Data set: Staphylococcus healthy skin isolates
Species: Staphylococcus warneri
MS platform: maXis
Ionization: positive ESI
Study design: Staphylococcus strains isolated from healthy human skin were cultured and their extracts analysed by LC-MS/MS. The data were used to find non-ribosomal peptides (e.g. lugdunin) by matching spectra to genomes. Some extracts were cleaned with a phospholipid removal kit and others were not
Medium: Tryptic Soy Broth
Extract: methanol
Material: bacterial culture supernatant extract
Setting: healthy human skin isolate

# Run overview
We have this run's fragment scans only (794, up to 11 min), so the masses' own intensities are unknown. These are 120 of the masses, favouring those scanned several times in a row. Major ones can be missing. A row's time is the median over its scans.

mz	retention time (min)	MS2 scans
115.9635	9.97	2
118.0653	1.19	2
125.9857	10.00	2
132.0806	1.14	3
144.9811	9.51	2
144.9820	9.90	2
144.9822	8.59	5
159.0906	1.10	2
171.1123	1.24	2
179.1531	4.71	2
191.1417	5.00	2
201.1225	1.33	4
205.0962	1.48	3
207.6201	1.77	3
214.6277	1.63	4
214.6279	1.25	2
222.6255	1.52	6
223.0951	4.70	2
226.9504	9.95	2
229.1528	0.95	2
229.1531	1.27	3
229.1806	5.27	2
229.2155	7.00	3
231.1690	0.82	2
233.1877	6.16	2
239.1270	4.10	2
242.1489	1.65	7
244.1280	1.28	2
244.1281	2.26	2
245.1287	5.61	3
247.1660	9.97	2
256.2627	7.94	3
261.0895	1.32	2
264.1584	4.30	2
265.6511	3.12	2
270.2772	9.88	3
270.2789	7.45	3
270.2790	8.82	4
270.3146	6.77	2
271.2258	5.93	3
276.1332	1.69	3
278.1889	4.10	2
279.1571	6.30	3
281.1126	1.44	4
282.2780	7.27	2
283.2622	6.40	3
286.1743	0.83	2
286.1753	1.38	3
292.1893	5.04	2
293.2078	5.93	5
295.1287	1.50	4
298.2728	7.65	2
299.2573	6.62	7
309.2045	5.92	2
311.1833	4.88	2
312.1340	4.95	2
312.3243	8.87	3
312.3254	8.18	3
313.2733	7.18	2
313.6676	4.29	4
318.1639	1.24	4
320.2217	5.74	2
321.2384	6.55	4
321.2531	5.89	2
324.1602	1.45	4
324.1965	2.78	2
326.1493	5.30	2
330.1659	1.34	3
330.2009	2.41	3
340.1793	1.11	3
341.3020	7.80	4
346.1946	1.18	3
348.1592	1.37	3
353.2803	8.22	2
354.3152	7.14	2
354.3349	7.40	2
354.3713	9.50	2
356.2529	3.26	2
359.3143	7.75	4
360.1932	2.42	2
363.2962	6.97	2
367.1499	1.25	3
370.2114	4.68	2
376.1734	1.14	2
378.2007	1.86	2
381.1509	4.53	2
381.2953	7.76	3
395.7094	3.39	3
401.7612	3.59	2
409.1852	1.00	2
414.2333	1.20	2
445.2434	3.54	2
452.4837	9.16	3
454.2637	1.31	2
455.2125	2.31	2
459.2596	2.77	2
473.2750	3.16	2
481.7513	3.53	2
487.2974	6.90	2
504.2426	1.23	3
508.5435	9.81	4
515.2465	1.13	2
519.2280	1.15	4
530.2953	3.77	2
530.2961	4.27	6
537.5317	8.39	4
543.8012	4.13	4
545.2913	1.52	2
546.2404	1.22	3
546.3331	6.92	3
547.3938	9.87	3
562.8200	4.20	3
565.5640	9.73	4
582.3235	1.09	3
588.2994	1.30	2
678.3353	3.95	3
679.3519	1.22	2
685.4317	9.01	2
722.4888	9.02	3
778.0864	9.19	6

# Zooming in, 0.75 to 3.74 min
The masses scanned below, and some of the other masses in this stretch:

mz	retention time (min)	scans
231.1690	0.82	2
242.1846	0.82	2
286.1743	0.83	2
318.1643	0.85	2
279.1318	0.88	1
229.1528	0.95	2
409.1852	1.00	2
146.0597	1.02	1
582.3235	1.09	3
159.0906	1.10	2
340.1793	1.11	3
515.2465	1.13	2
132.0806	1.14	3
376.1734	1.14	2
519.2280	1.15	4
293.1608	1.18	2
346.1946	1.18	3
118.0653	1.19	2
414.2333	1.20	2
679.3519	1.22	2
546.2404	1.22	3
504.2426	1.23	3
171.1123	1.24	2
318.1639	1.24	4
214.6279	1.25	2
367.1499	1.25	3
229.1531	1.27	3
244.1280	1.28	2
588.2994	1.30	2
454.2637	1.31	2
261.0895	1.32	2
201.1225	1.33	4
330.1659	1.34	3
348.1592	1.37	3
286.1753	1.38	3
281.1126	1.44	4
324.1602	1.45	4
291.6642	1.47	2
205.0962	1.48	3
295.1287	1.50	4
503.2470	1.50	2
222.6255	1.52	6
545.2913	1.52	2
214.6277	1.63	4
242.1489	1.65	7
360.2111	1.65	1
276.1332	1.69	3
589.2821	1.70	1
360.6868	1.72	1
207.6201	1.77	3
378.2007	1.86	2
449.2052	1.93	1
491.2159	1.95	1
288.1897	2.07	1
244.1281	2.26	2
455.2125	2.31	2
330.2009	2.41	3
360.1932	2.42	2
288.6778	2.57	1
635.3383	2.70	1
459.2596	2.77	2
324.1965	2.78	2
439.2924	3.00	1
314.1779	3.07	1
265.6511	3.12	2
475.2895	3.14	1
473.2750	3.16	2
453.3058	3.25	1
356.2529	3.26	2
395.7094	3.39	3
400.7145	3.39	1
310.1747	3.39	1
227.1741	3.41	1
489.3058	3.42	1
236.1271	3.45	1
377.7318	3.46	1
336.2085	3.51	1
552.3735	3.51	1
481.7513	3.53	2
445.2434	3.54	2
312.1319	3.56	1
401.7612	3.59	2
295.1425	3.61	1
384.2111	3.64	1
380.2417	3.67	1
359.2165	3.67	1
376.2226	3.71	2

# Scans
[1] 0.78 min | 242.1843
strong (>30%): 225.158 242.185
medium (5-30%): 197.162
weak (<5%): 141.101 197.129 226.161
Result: Ion C12H24N3O2+, likely [M+H]+ of C12H23N3O2; structure open. Confidence 0.73.
Chance of each structure for C12H23N3O2 [M+H]+: 3-(4-aminobutyl)-6-(2-methylpropyl)piperazine-2,5-dione, CC(C)CC1NC(=O)C(CCCCN)NC1=O 40% | 3-(4-aminobutyl)-6-[(2S)-butan-2-yl]piperazine-2,5-dione, CCC(C)C1NC(=O)C(CCCCN)NC1=O (in silico) 10% | something else 50%
Assigned peaks: m/z 141.101 C7H13N2O+ (loss of C5H11NO) | m/z 197.129 C10H17N2O2+ (loss of C2H7N) | m/z 197.162 C11H21N2O+ (loss of CH3NO) | m/z 225.158 C12H21N2O2+ (loss of NH3) | m/z 242.185 precursor

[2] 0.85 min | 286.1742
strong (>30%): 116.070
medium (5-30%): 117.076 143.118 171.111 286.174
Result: Ion C13H24N3O4+, likely [M+H]+ of C13H23N3O4; structure open. Confidence 0.96.
Chance of each structure for C13H23N3O4 [M+H]+: Gly-Leu-Pro, CC(C)CC(NC(=O)CN)C(=O)N1CCCC1C(=O)O 14% | Ala-Val-Pro, CC(N)C(=O)NC(C(=O)N1CCCC1C(=O)O)C(C)C 9% | Gly-Ile-Pro, CCC(C)C(NC(=O)CN)C(=O)N1CCCC1C(=O)O 6% | CC(C)CC(N)C(=O)NCC(=O)N1CCCC1C(=O)O 6% | Val-Ala-Pro, CC(NC(=O)C(N)C(C)C)C(=O)N1CCCC1C(=O)O 3% | something else 62%
Assigned peaks: m/z 116.070 C5H10NO2+ (loss of C8H14N2O2) | m/z 143.118 C7H15N2O+ (loss of C6H9NO3) | m/z 171.111 C8H15N2O2+ (loss of C5H9NO2) | m/z 286.174 precursor

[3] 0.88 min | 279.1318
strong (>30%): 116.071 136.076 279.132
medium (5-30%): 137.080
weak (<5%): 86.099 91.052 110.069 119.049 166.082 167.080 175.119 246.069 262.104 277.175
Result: Formula C14H18N2O4, ion [M+H]+. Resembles tyrosyl-proline (NC(Cc1ccc(O)cc1)C(=O)N1CCCC1C(=O)O) but not peak for peak; possibly an isomer.
Assigned peaks: m/z 91.052 C7H7+ (loss of C7H12N2O4) | m/z 116.071 C5H10NO2+ (loss of C9H9NO2) | m/z 119.049 C8H7O+ (loss of C6H12N2O3) | m/z 136.076 C8H10NO+ (loss of C6H9NO3) | m/z 279.132 precursor

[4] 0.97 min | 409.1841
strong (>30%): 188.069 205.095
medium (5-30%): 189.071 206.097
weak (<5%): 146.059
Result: Composition C22H25N4O4+; not identified further. Confidence 0.99. Likely class: Indoles and derivatives.
Assigned peaks: m/z 146.059 C9H8NO+

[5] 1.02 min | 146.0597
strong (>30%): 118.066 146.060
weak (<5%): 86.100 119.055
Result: Composition C9H8NO+; not identified further. Confidence 1.00.
Assigned peaks: m/z 118.066 C8H8N+ (loss of CO) | m/z 146.060 precursor

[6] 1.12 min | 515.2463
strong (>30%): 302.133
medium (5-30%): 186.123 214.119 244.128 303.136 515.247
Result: Ion C21H35N6O9+, likely [M+H]+ of C21H34N6O9; structure open. Confidence 0.91.
Chance of each structure for C21H34N6O9 [M+H]+: CC(C)C(NC(=O)C(N)CC(N)=O)C(=O)N1CCCC1C(=O)NCC(=O)NC(CCC(=O)O)C(=O)O (in silico) 13% | something else 87%
Assigned peaks: m/z 186.123 C8H16N3O2+ | m/z 214.119 C9H16N3O3+ | m/z 244.128 C10H18N3O4+ | m/z 515.247 precursor

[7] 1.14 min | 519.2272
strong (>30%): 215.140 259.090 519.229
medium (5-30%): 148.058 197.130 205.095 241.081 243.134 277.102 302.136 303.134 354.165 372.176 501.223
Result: Ion C21H35N4O11+, likely [M+H]+ of C21H34N4O11; structure open. Confidence 0.97. Likely class: Polypeptides.
Assigned peaks: m/z 197.130 C10H17N2O2+ | m/z 215.140 C10H19N2O3+ | m/z 241.081 C10H13N2O5+ | m/z 243.134 C11H19N2O4+ | m/z 277.102 C10H17N2O7+ | m/z 302.136 C12H20N3O6+ | m/z 354.165 C16H24N3O6+ (loss of C5H11NO5) | m/z 372.176 C16H26N3O7+ (loss of C5H9NO4) | m/z 501.223 C21H33N4O10+ (loss of H2O) | m/z 519.229 precursor

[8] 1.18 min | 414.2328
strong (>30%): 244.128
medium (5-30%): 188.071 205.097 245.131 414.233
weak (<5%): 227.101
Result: Ion C18H32N5O6+, likely [M+H]+ of C18H31N5O6; structure open. Confidence 0.97. Likely class: Polypeptides.
Chance of each structure for C18H31N5O6 [M+H]+: CC(N)C(=O)NC(C(=O)N1CCCC1C(=O)NC(CCC(N)=O)C(=O)O)C(C)C (in silico) 6% | CCC(C)C(NC(=O)CN)C(=O)N1CCCC1C(=O)NC(CCC(N)=O)C(=O)O (in silico) 6% | CC(C)CC(NC(=O)CN)C(=O)N1CCCC1C(=O)NC(CCC(N)=O)C(=O)O (in silico) 4% | something else 84%
Assigned peaks: m/z 188.071 C11H10NO2+ | m/z 205.097 C11H13N2O2+ | m/z 244.128 C10H18N3O4+ (loss of C8H14N2O2) | m/z 414.233 precursor

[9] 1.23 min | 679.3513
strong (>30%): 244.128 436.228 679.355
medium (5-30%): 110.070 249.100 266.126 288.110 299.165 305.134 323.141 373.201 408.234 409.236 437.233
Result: Ion C29H47N10O9+, likely [M+H]+ of C29H46N10O9; structure open. Confidence 0.94. Likely class: Polypeptides.
Chance of each structure for C29H46N10O9 [M+H]+: CC(C)CC(NC(=O)CNC(=O)C(CCC(N)=O)NC(=O)C(N)Cc1cnc[nH]1)C(=O)N1CCCC1C(=O)NC(CCC(N)=O)C(=O)O 46% | CCC(C)C(NC(=O)CNC(=O)C(CCC(N)=O)NC(=O)C(N)Cc1cnc[nH]1)C(=O)N1CCCC1C(=O)NC(CCC(N)=O)C(=O)O (in silico) 5% | something else 49%
Assigned peaks: m/z 110.070 C5H8N3+

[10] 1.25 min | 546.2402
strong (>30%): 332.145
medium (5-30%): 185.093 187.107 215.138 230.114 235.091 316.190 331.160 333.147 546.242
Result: Ion C22H36N5O11+, likely [M+H]+ of C22H35N5O11; structure open. Confidence 0.97.
Chance of each structure for C22H35N5O11 [M+H]+: CC(C)C(NC(=O)C(N)CC(=O)O)C(=O)N1CCCC1C(=O)NC(CO)C(=O)NC(CCC(=O)O)C(=O)O (in silico) 11% | CC(C)C(N)C(=O)NC(CC(=O)O)C(=O)N1CCCC1C(=O)NC(CO)C(=O)NC(CCC(=O)O)C(=O)O (in silico) 4% | something else 85%
Assigned peaks: m/z 185.093 C8H13N2O3+ | m/z 187.107 C8H15N2O3+ | m/z 215.138 C10H19N2O3+ | m/z 230.114 C9H16N3O4+ | m/z 235.091 C8H15N2O6+ | m/z 316.190 C19H26NO3+ | m/z 546.242 precursor

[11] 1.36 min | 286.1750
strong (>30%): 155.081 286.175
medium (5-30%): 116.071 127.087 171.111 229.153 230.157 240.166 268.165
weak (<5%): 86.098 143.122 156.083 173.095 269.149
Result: Ion C13H24N3O4+, likely [M+H]+ of C13H23N3O4; structure open. Confidence 0.95. Likely class: Polypeptides.
Chance of each structure for C13H23N3O4 [M+H]+: Gly-Pro-Ile, CCC(C)C(NC(=O)C1CCCN1C(=O)CN)C(=O)O 20% | Gly-Pro-Leu, CC(C)CC(NC(=O)C1CCCN1C(=O)CN)C(=O)O 17% | something else 63%
Assigned peaks: m/z 86.098 C5H12N+ | m/z 116.071 C5H10NO2+ (loss of C8H14N2O2) | m/z 127.087 C6H11N2O+ (loss of C7H13NO3) | m/z 155.081 C7H11N2O2+ (loss of C6H13NO2) | m/z 171.111 C8H15N2O2+ (loss of C5H9NO2) | m/z 173.095 C12H13O+ | m/z 229.153 C11H21N2O3+ (loss of C2H3NO) | m/z 268.165 C13H22N3O3+ (loss of H2O) | m/z 269.149 C13H21N2O4+ (loss of NH3) | m/z 286.175 precursor

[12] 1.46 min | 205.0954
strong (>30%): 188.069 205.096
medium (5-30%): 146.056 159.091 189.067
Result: [M+H]+, C11H12N2O2, NC(Cc1c[nH]c2ccccc12)C(=O)O, Tryptophan [level 2] Ambiguous: O=C(O)CNCc1c[nH]c2ccccc12 fits too.
Assigned peaks: m/z 159.091 C10H11N2+ (loss of CH2O2) | m/z 188.069 C11H10NO2+ (loss of NH3) | m/z 205.096 precursor

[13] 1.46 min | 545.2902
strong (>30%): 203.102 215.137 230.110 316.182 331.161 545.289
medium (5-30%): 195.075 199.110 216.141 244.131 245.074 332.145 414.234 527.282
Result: Ion C23H41N6O9+, likely [M+H]+ of C23H40N6O9; structure open. Confidence 0.97.
Chance of each structure for C23H40N6O9 [M+H]+: CC(C)C(NC(=O)C1CCCN1C(=O)C(NC(=O)C(CCC(N)=O)NC(=O)C(N)C(C)O)C(C)O)C(=O)O (in silico) 11% | CCC(C)C(N)C(=O)NC(C(=O)NC(C(=O)NC(CC(N)=O)C(=O)N1CCCC1C(=O)O)C(C)O)C(C)O 9% | something else 80%
Assigned peaks: m/z 316.182 C9H26N5O7+ | m/z 331.161 C13H23N4O6+ | m/z 332.145 C13H22N3O7+ | m/z 414.234 C18H32N5O6+ (loss of C5H9NO3) | m/z 527.282 C23H39N6O8+ (loss of H2O) | m/z 545.289 precursor

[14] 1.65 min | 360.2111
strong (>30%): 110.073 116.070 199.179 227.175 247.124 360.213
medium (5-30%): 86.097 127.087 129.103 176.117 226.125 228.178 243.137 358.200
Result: Ion C16H30N3O6+, likely [M+H]+ of C16H29N3O6; structure open. Confidence 0.94.
Chance of each structure for C16H29N3O6 [M+H]+: Leu-Leu-Asp, CC(C)CC(N)C(=O)NC(CC(C)C)C(=O)NC(CC(=O)O)C(=O)O 11% | Ile-Ile-Asp, CCC(C)C(N)C(=O)NC(C(=O)NC(CC(=O)O)C(=O)O)C(C)CC 10% | Leu-Ile-Asp, CCC(C)C(NC(=O)C(N)CC(C)C)C(=O)NC(CC(=O)O)C(=O)O 10% | Ile-Leu-Asp, CCC(C)C(N)C(=O)NC(CC(C)C)C(=O)NC(CC(=O)O)C(=O)O 10% | something else 59%
Assigned peaks: m/z 86.097 C5H12N+ | m/z 116.070 C5H10NO2+ | m/z 127.087 C6H11N2O+ | m/z 129.103 C6H13N2O+ | m/z 176.117 C10H14N3+ | m/z 199.179 C11H23N2O+ (loss of C5H7NO5) | m/z 226.125 C15H16NO+ | m/z 227.175 C12H23N2O2+ (loss of C4H7NO4) | m/z 360.213 precursor

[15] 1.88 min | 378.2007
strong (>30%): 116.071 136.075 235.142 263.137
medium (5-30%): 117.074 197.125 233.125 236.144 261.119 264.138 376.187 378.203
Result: Ion C19H28N3O5+, likely [M+H]+ of C19H27N3O5; structure open. Confidence 0.94.
Chance of each structure for C19H27N3O5 [M+H]+: Val-Tyr-Pro, CC(C)C(N)C(=O)NC(Cc1ccc(O)cc1)C(=O)N1CCCC1C(=O)O 13% | Tyr-Val-Pro, CC(C)C(NC(=O)C(N)Cc1ccc(O)cc1)C(=O)N1CCCC1C(=O)O 4% | something else 83%
Assigned peaks: m/z 116.071 C5H10NO2+ | m/z 136.075 C8H10NO+ | m/z 235.142 C13H19N2O2+ (loss of C6H9NO3) | m/z 263.137 C14H19N2O3+ (loss of C5H9NO2) | m/z 378.203 precursor

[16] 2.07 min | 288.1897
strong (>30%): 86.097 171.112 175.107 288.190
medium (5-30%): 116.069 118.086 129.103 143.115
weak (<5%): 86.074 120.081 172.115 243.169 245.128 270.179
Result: Ion C13H26N3O4+, likely [M+H]+ of C13H25N3O4; structure open. Confidence 0.96. Likely class: Polypeptides.
Chance of each structure for C13H25N3O4 [M+H]+: Leu-Gly-Val, CC(C)CC(N)C(=O)NCC(=O)NC(C(=O)O)C(C)C 28% | Ile-Gly-Val, CCC(C)C(N)C(=O)NCC(=O)NC(C(=O)O)C(C)C 17% | something else 55%
Assigned peaks: m/z 86.097 C5H12N+ | m/z 116.069 C5H10NO2+ (loss of C8H16N2O2) | m/z 118.086 C5H12NO2+ (loss of C8H14N2O2) | m/z 120.081 C8H10N+ | m/z 129.103 C6H13N2O+ (loss of C7H13NO3) | m/z 171.112 C8H15N2O2+ (loss of C5H11NO2) | m/z 175.107 C7H15N2O3+ (loss of C6H11NO) | m/z 243.169 C12H23N2O3+ (loss of CH3NO) | m/z 270.179 C13H24N3O3+ (loss of H2O) | m/z 288.190 precursor

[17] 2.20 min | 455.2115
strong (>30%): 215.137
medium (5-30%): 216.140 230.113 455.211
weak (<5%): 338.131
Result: Ion C20H31N4O8+, likely [M+H]+ of C20H30N4O8; structure open. Confidence 0.94. Likely class: Polypeptides.
Chance of each structure for C20H30N4O8 [M+H]+: CC(C)C(NC(=O)C1CCCN1C(=O)C(CCC(=O)O)NC(=O)C1CCC(=O)N1)C(=O)O (in silico) 22% | something else 78%
Assigned peaks: m/z 215.137 C10H19N2O3+ | m/z 230.113 C9H16N3O4+ | m/z 338.131 C15H20N3O6+ (loss of C5H11NO2) | m/z 455.211 precursor

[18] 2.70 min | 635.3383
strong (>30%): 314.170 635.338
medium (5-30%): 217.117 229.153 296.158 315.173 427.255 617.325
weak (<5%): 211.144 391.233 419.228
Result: Ion C30H47N6O9+, likely [M+H]+ of C30H46N6O9; structure open. Confidence 0.91.
Chance of each structure for C30H46N6O9 [M+H]+: CC(C)CC(NC(=O)C1CCCN1C(=O)C1CCC(=O)N1)C(=O)N1CCCC1C(=O)N1CCCC1C(=O)NC(C(=O)O)C(C)O (in silico) 13% | CCC(C)C(NC(=O)C1CCCN1C(=O)C1CCC(=O)N1)C(=O)N1CCCC1C(=O)N1CCCC1C(=O)NC(C(=O)O)C(C)O (in silico) 3% | something else 84%
Assigned peaks: m/z 211.144 C11H19N2O2+ | m/z 229.153 C11H21N2O3+ | m/z 617.325 C30H45N6O8+ (loss of H2O) | m/z 635.338 precursor

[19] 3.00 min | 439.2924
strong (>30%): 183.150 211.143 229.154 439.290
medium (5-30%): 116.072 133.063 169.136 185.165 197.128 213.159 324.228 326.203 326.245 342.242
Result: Ion C22H39N4O5+, likely [M+H]+ of C22H38N4O5; structure open. Confidence 0.94.
Chance of each structure for C22H38N4O5 [M+H]+: CCC(C)C(N)C(=O)N1CCCC1C(=O)NC(CC(C)C)C(=O)N1CCCC1C(=O)O (in silico) 7% | CC(C)CC(N)C(=O)N1CCCC1C(=O)NC(CC(C)C)C(=O)N1CCCC1C(=O)O (in silico) 6% | CCC(C)C(NC(=O)C1CCCN1C(=O)C(N)CC(C)C)C(=O)N1CCCC1C(=O)O (in silico) 4% | something else 83%
Assigned peaks: m/z 116.072 C5H10NO2+ | m/z 183.150 C10H19N2O+ | m/z 185.165 C10H21N2O+ | m/z 197.128 C10H17N2O2+ | m/z 211.143 C11H19N2O2+ | m/z 213.159 C11H21N2O2+ | m/z 229.154 C11H21N2O3+ | m/z 324.228 C17H30N3O3+ (loss of C5H9NO2) | m/z 326.245 C17H32N3O3+ (loss of C5H7NO2) | m/z 439.290 precursor

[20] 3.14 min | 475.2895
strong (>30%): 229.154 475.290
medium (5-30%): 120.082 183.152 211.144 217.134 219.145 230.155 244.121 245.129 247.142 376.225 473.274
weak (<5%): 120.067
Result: Tentative composition C23H40N4NaO5+. Another ion of the same compound would help confirm this. Confidence 0.68.
Assigned peaks: m/z 120.067 C4H10NO3+ | m/z 120.082 C8H10N+ | m/z 217.134 C13H17N2O+ | m/z 376.225 C20H30N3O4+ | m/z 475.290 precursor

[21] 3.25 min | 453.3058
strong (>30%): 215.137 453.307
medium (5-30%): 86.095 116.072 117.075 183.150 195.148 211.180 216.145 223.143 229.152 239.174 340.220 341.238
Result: Tentative composition C23H41N4O5+. Confidence 0.81.
Assigned peaks: m/z 86.095 C5H12N+ | m/z 116.072 C5H10NO2+ | m/z 183.150 C10H19N2O+ | m/z 195.148 C11H19N2O+ | m/z 211.180 C12H23N2O+ | m/z 215.137 C10H19N2O3+ | m/z 223.143 C12H19N2O2+ | m/z 229.152 C11H21N2O3+ | m/z 239.174 C13H23N2O2+ | m/z 340.220 C17H30N3O4+ (loss of C6H11NO) | m/z 453.307 precursor

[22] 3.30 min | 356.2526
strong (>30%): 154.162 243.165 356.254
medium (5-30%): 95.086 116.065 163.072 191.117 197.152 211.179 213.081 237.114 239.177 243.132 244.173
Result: Composition C18H34N3O4+; not identified further. A better scan would help confirm this.

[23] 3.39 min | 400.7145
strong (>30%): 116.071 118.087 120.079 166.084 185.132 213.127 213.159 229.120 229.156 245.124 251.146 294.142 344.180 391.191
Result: By mass alone: 118.087 C5H12NO2+, 116.071 C5H10NO2+.

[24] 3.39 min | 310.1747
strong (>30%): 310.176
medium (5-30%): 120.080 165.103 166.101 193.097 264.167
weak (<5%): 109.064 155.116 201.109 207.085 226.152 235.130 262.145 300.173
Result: Ion C15H24N3O4+, likely [M+H]+ of C15H23N3O4; structure open. A better scan would help confirm this. Confidence 0.80.
Assigned peaks: m/z 109.064 C7H9O+ | m/z 120.080 C8H10N+ (loss of C7H14N2O4) | m/z 155.116 C8H15N2O+ (loss of C7H9NO3) | m/z 165.103 C9H13N2O+ (loss of C6H11NO3) | m/z 193.097 C10H13N2O2+ (loss of C5H11NO2) | m/z 226.152 C11H20N3O2+ (loss of C4H4O2) | m/z 235.130 C14H19O3+ (loss of CH5N3O) | m/z 310.176 precursor

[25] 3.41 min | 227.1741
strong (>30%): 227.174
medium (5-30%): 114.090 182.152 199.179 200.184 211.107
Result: Ion C12H23N2O2+, likely [M+H]+ of C12H22N2O2; structure open. A better scan would help confirm this. Confidence 0.92.
Chance of each structure for C12H22N2O2 [M+H]+: Cyclo(L-leucyl-leucyl), CC(C)CC1NC(=O)C(CC(C)C)NC1=O 25% | Cyclo-(Leu-Ile), CCC(C)C1N=C(O)C(CC(C)C)N=C1O 13% | cyclo(L-isoleucyl-isoleucyl), CCC(C)C1NC(=O)C(C(C)CC)NC1=O 7% | something else 55%
Assigned peaks: m/z 114.090 C6H12NO+ (loss of C6H11NO) | m/z 182.152 C11H20NO+ (loss of CH3NO) | m/z 199.179 C11H23N2O+ (loss of CO) | m/z 227.174 precursor

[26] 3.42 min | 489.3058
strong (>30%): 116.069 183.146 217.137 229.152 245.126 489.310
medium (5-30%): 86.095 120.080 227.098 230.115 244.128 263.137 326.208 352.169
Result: Composition C26H41N4O5+; not identified further. Confidence 0.91.
Assigned peaks: m/z 86.095 C5H12N+ | m/z 120.080 C8H10N+ | m/z 229.152 C11H21N2O3+ | m/z 244.128 C10H18N3O4+ | m/z 489.310 precursor

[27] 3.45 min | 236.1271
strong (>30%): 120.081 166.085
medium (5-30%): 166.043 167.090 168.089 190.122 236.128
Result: Tentative composition C13H18NO3+. Confidence 0.81.
Chance of each structure for C13H17NO3 [M+H]+: 2-(2-methylpropanoylamino)-3-phenylpropanoic acid, CC(C)C(=O)NC(Cc1ccccc1)C(=O)O 29% | Phe-C4:0, CCCC(=O)NC(Cc1ccccc1)C(=O)O 16% | something else 55%
Assigned peaks: m/z 120.081 C8H10N+ (loss of C5H8O3) | m/z 166.085 C9H12NO2+ (loss of C4H6O) | m/z 190.122 C12H16NO+ (loss of CH2O2) | m/z 236.128 precursor

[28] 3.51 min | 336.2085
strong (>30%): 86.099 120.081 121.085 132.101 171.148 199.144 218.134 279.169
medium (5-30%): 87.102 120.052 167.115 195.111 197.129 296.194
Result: Unknown.

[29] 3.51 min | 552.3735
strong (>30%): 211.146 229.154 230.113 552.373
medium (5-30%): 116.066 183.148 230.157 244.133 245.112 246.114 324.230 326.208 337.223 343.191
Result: Ion C28H50N5O6+, likely [M+H]+ of C28H49N5O6; structure open. A better scan would help confirm this. Confidence 0.84.
Chance of each structure for C28H49N5O6 [M+H]+: CC(C)CC(N)C(=O)N1CCCC1C(=O)NC(CC(C)C)C(=O)N1CCCC1C(=O)NC(CC(C)C)C(=O)O 9% | CCC(C)C(N)C(=O)N1CCCC1C(=O)NC(C(=O)N1CCCC1C(=O)NC(C(=O)O)C(C)CC)C(C)CC (in silico) 3% | something else 88%
Assigned peaks: m/z 183.148 C10H19N2O+ | m/z 229.154 C11H21N2O3+ | m/z 230.113 C9H16N3O4+ | m/z 244.133 C15H18NO2+ | m/z 245.112 C10H17N2O5+ | m/z 324.230 C17H30N3O3+ | m/z 326.208 C16H28N3O4+ | m/z 337.223 C17H29N4O3+ | m/z 552.373 precursor

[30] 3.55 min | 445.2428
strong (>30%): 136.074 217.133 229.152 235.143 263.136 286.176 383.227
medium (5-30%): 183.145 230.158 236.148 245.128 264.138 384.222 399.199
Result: Precursor loses C2H6O to 399.199.

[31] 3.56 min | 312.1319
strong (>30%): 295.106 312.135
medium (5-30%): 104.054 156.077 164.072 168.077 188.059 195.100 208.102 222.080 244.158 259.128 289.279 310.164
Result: Ion C17H18N3O3+, likely [M+H]+ of C17H17N3O3; structure open. A better scan would help confirm this. Confidence 0.71.
Assigned peaks: m/z 156.077 C6H10N3O2+ (loss of C11H8O) | m/z 168.077 C7H10N3O2+ (loss of C10H8O) | m/z 195.100 C11H15O3+ (loss of C6H3N3) | m/z 295.106 C17H15N2O3+ (loss of NH3) | m/z 312.135 precursor

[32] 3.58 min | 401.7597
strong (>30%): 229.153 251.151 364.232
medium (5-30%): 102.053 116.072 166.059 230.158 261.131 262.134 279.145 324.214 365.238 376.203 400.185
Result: By mass alone: 116.072 C5H10NO2+.

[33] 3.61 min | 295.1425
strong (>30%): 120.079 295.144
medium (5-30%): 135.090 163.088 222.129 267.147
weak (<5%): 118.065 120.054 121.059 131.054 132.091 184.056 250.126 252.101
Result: Ion C18H19N2O2+, likely [M+H]+ of C18H18N2O2; structure open. A better scan would help confirm this. Confidence 0.74.
Assigned peaks: m/z 118.065 C8H8N+ (loss of C10H11NO2) | m/z 120.079 C8H10N+ (loss of C10H9NO2) | m/z 135.090 C8H11N2+ (loss of C10H8O2) | m/z 222.129 C16H16N+ (loss of C2H3NO2) | m/z 252.101 C16H14NO2+ (loss of C2H5N) | m/z 267.147 C17H19N2O+ (loss of CO) | m/z 295.144 precursor

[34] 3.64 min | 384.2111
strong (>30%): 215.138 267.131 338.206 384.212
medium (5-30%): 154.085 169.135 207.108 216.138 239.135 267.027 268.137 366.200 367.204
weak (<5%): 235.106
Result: Ion C18H30N3O6+, likely [M+H]+ of C18H29N3O6; structure open. Confidence 0.92.
Assigned peaks: m/z 154.085 C8H12NO2+ | m/z 169.135 C9H17N2O+ | m/z 215.138 C10H19N2O3+ (loss of C8H11NO3) | m/z 235.106 C12H15N2O3+ (loss of C6H15NO3) | m/z 267.131 C13H19N2O4+ (loss of C5H11NO2) | m/z 338.206 C17H28N3O4+ (loss of CH2O2) | m/z 366.200 C18H28N3O5+ (loss of H2O) | m/z 384.212 precursor

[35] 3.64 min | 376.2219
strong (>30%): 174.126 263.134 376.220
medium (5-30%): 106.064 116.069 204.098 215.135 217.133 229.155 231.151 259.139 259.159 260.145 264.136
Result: Tentative composition C20H30N3O4+. Confidence 0.86. Likely class: Carboxylic acids and derivatives. A better scan would help confirm this.
Assigned peaks: m/z 106.064 C7H8N+ | m/z 116.069 C5H10NO2+ | m/z 174.126 C12H16N+ | m/z 204.098 C7H14N3O4+ (loss of C13H16) | m/z 217.133 C13H17N2O+ (loss of C7H13NO3) | m/z 229.155 C11H21N2O3+ (loss of C9H9NO) | m/z 231.151 C14H19N2O+ (loss of C6H11NO3) | m/z 260.145 C19H18N+ | m/z 376.220 precursor

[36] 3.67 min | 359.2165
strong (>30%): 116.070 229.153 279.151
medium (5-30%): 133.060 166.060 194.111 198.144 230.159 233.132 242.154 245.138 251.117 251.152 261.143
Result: By mass alone: 116.070 C5H10NO2+.

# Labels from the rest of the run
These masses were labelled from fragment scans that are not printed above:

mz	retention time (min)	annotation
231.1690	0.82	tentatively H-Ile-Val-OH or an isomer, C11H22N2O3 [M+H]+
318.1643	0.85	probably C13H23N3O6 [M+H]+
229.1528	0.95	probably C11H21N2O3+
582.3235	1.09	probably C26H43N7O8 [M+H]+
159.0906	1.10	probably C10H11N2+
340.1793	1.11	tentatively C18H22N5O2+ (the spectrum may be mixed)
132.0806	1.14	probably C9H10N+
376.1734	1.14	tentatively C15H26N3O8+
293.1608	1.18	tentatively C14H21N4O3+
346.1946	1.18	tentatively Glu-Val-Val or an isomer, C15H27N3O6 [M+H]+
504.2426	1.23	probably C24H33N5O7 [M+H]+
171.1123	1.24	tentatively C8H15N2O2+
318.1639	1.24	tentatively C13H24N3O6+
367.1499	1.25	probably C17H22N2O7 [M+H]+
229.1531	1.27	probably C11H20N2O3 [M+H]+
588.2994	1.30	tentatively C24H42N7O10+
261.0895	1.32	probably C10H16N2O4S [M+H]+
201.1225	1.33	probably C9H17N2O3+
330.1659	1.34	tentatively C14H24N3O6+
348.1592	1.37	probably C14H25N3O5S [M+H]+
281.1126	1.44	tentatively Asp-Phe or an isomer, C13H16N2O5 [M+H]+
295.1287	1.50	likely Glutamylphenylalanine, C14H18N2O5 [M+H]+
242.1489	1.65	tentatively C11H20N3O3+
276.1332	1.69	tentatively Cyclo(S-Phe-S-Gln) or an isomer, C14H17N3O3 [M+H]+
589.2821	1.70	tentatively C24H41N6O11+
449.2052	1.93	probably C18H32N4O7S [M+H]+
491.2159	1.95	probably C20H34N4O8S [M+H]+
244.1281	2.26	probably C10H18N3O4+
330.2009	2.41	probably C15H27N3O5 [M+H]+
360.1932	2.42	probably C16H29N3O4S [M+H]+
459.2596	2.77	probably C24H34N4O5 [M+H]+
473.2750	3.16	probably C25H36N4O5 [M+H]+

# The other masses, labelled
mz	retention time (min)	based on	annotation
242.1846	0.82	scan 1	probably C12H23N3O2 [M+H]+
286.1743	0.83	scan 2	probably C13H23N3O4 [M+H]+
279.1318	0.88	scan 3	tentatively tyrosyl-proline or an isomer, C14H18N2O4 [M+H]+
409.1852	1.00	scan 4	C22H25N4O4+
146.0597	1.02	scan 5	C9H8NO+
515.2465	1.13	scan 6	probably C21H34N6O9 [M+H]+
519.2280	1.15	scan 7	probably C21H34N4O11 [M+H]+
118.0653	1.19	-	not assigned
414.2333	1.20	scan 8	probably C18H31N5O6 [M+H]+
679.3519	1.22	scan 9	probably C29H46N10O9 [M+H]+
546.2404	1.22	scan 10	probably C22H35N5O11 [M+H]+
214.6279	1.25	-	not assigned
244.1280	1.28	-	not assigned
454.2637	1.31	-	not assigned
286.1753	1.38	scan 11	probably C13H23N3O4 [M+H]+
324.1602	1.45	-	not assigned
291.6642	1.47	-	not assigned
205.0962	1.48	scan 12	putatively Tryptophan or an isomer, C11H12N2O2 [M+H]+
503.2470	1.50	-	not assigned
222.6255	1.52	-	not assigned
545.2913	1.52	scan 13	probably C23H40N6O9 [M+H]+
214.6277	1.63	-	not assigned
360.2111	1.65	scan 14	probably C16H29N3O6 [M+H]+
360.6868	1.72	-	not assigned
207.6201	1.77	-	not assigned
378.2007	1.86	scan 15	probably C19H27N3O5 [M+H]+
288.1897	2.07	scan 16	probably C13H25N3O4 [M+H]+
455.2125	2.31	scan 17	probably C20H30N4O8 [M+H]+
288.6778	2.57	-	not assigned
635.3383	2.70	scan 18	probably C30H46N6O9 [M+H]+
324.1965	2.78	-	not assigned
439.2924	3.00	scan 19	probably C22H38N4O5 [M+H]+
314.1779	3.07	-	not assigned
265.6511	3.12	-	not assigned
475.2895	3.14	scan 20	tentatively C23H40N4NaO5+
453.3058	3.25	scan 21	tentatively C23H41N4O5+
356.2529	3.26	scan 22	probably C18H34N3O4+
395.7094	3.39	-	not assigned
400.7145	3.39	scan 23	not assigned
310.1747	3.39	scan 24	probably C15H23N3O4 [M+H]+
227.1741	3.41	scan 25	probably C12H22N2O2 [M+H]+
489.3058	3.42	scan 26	C26H41N4O5+
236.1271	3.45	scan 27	tentatively C13H18NO3+
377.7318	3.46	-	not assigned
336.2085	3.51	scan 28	not assigned
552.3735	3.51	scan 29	probably C28H49N5O6 [M+H]+
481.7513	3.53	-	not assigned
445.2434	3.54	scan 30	not assigned
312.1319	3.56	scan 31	probably C17H17N3O3 [M+H]+
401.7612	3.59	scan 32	not assigned
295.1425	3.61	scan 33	probably C18H18N2O2 [M+H]+
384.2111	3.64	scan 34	probably C18H29N3O6 [M+H]+
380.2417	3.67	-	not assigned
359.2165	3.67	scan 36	not assigned
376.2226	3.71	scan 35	tentatively C20H30N3O4+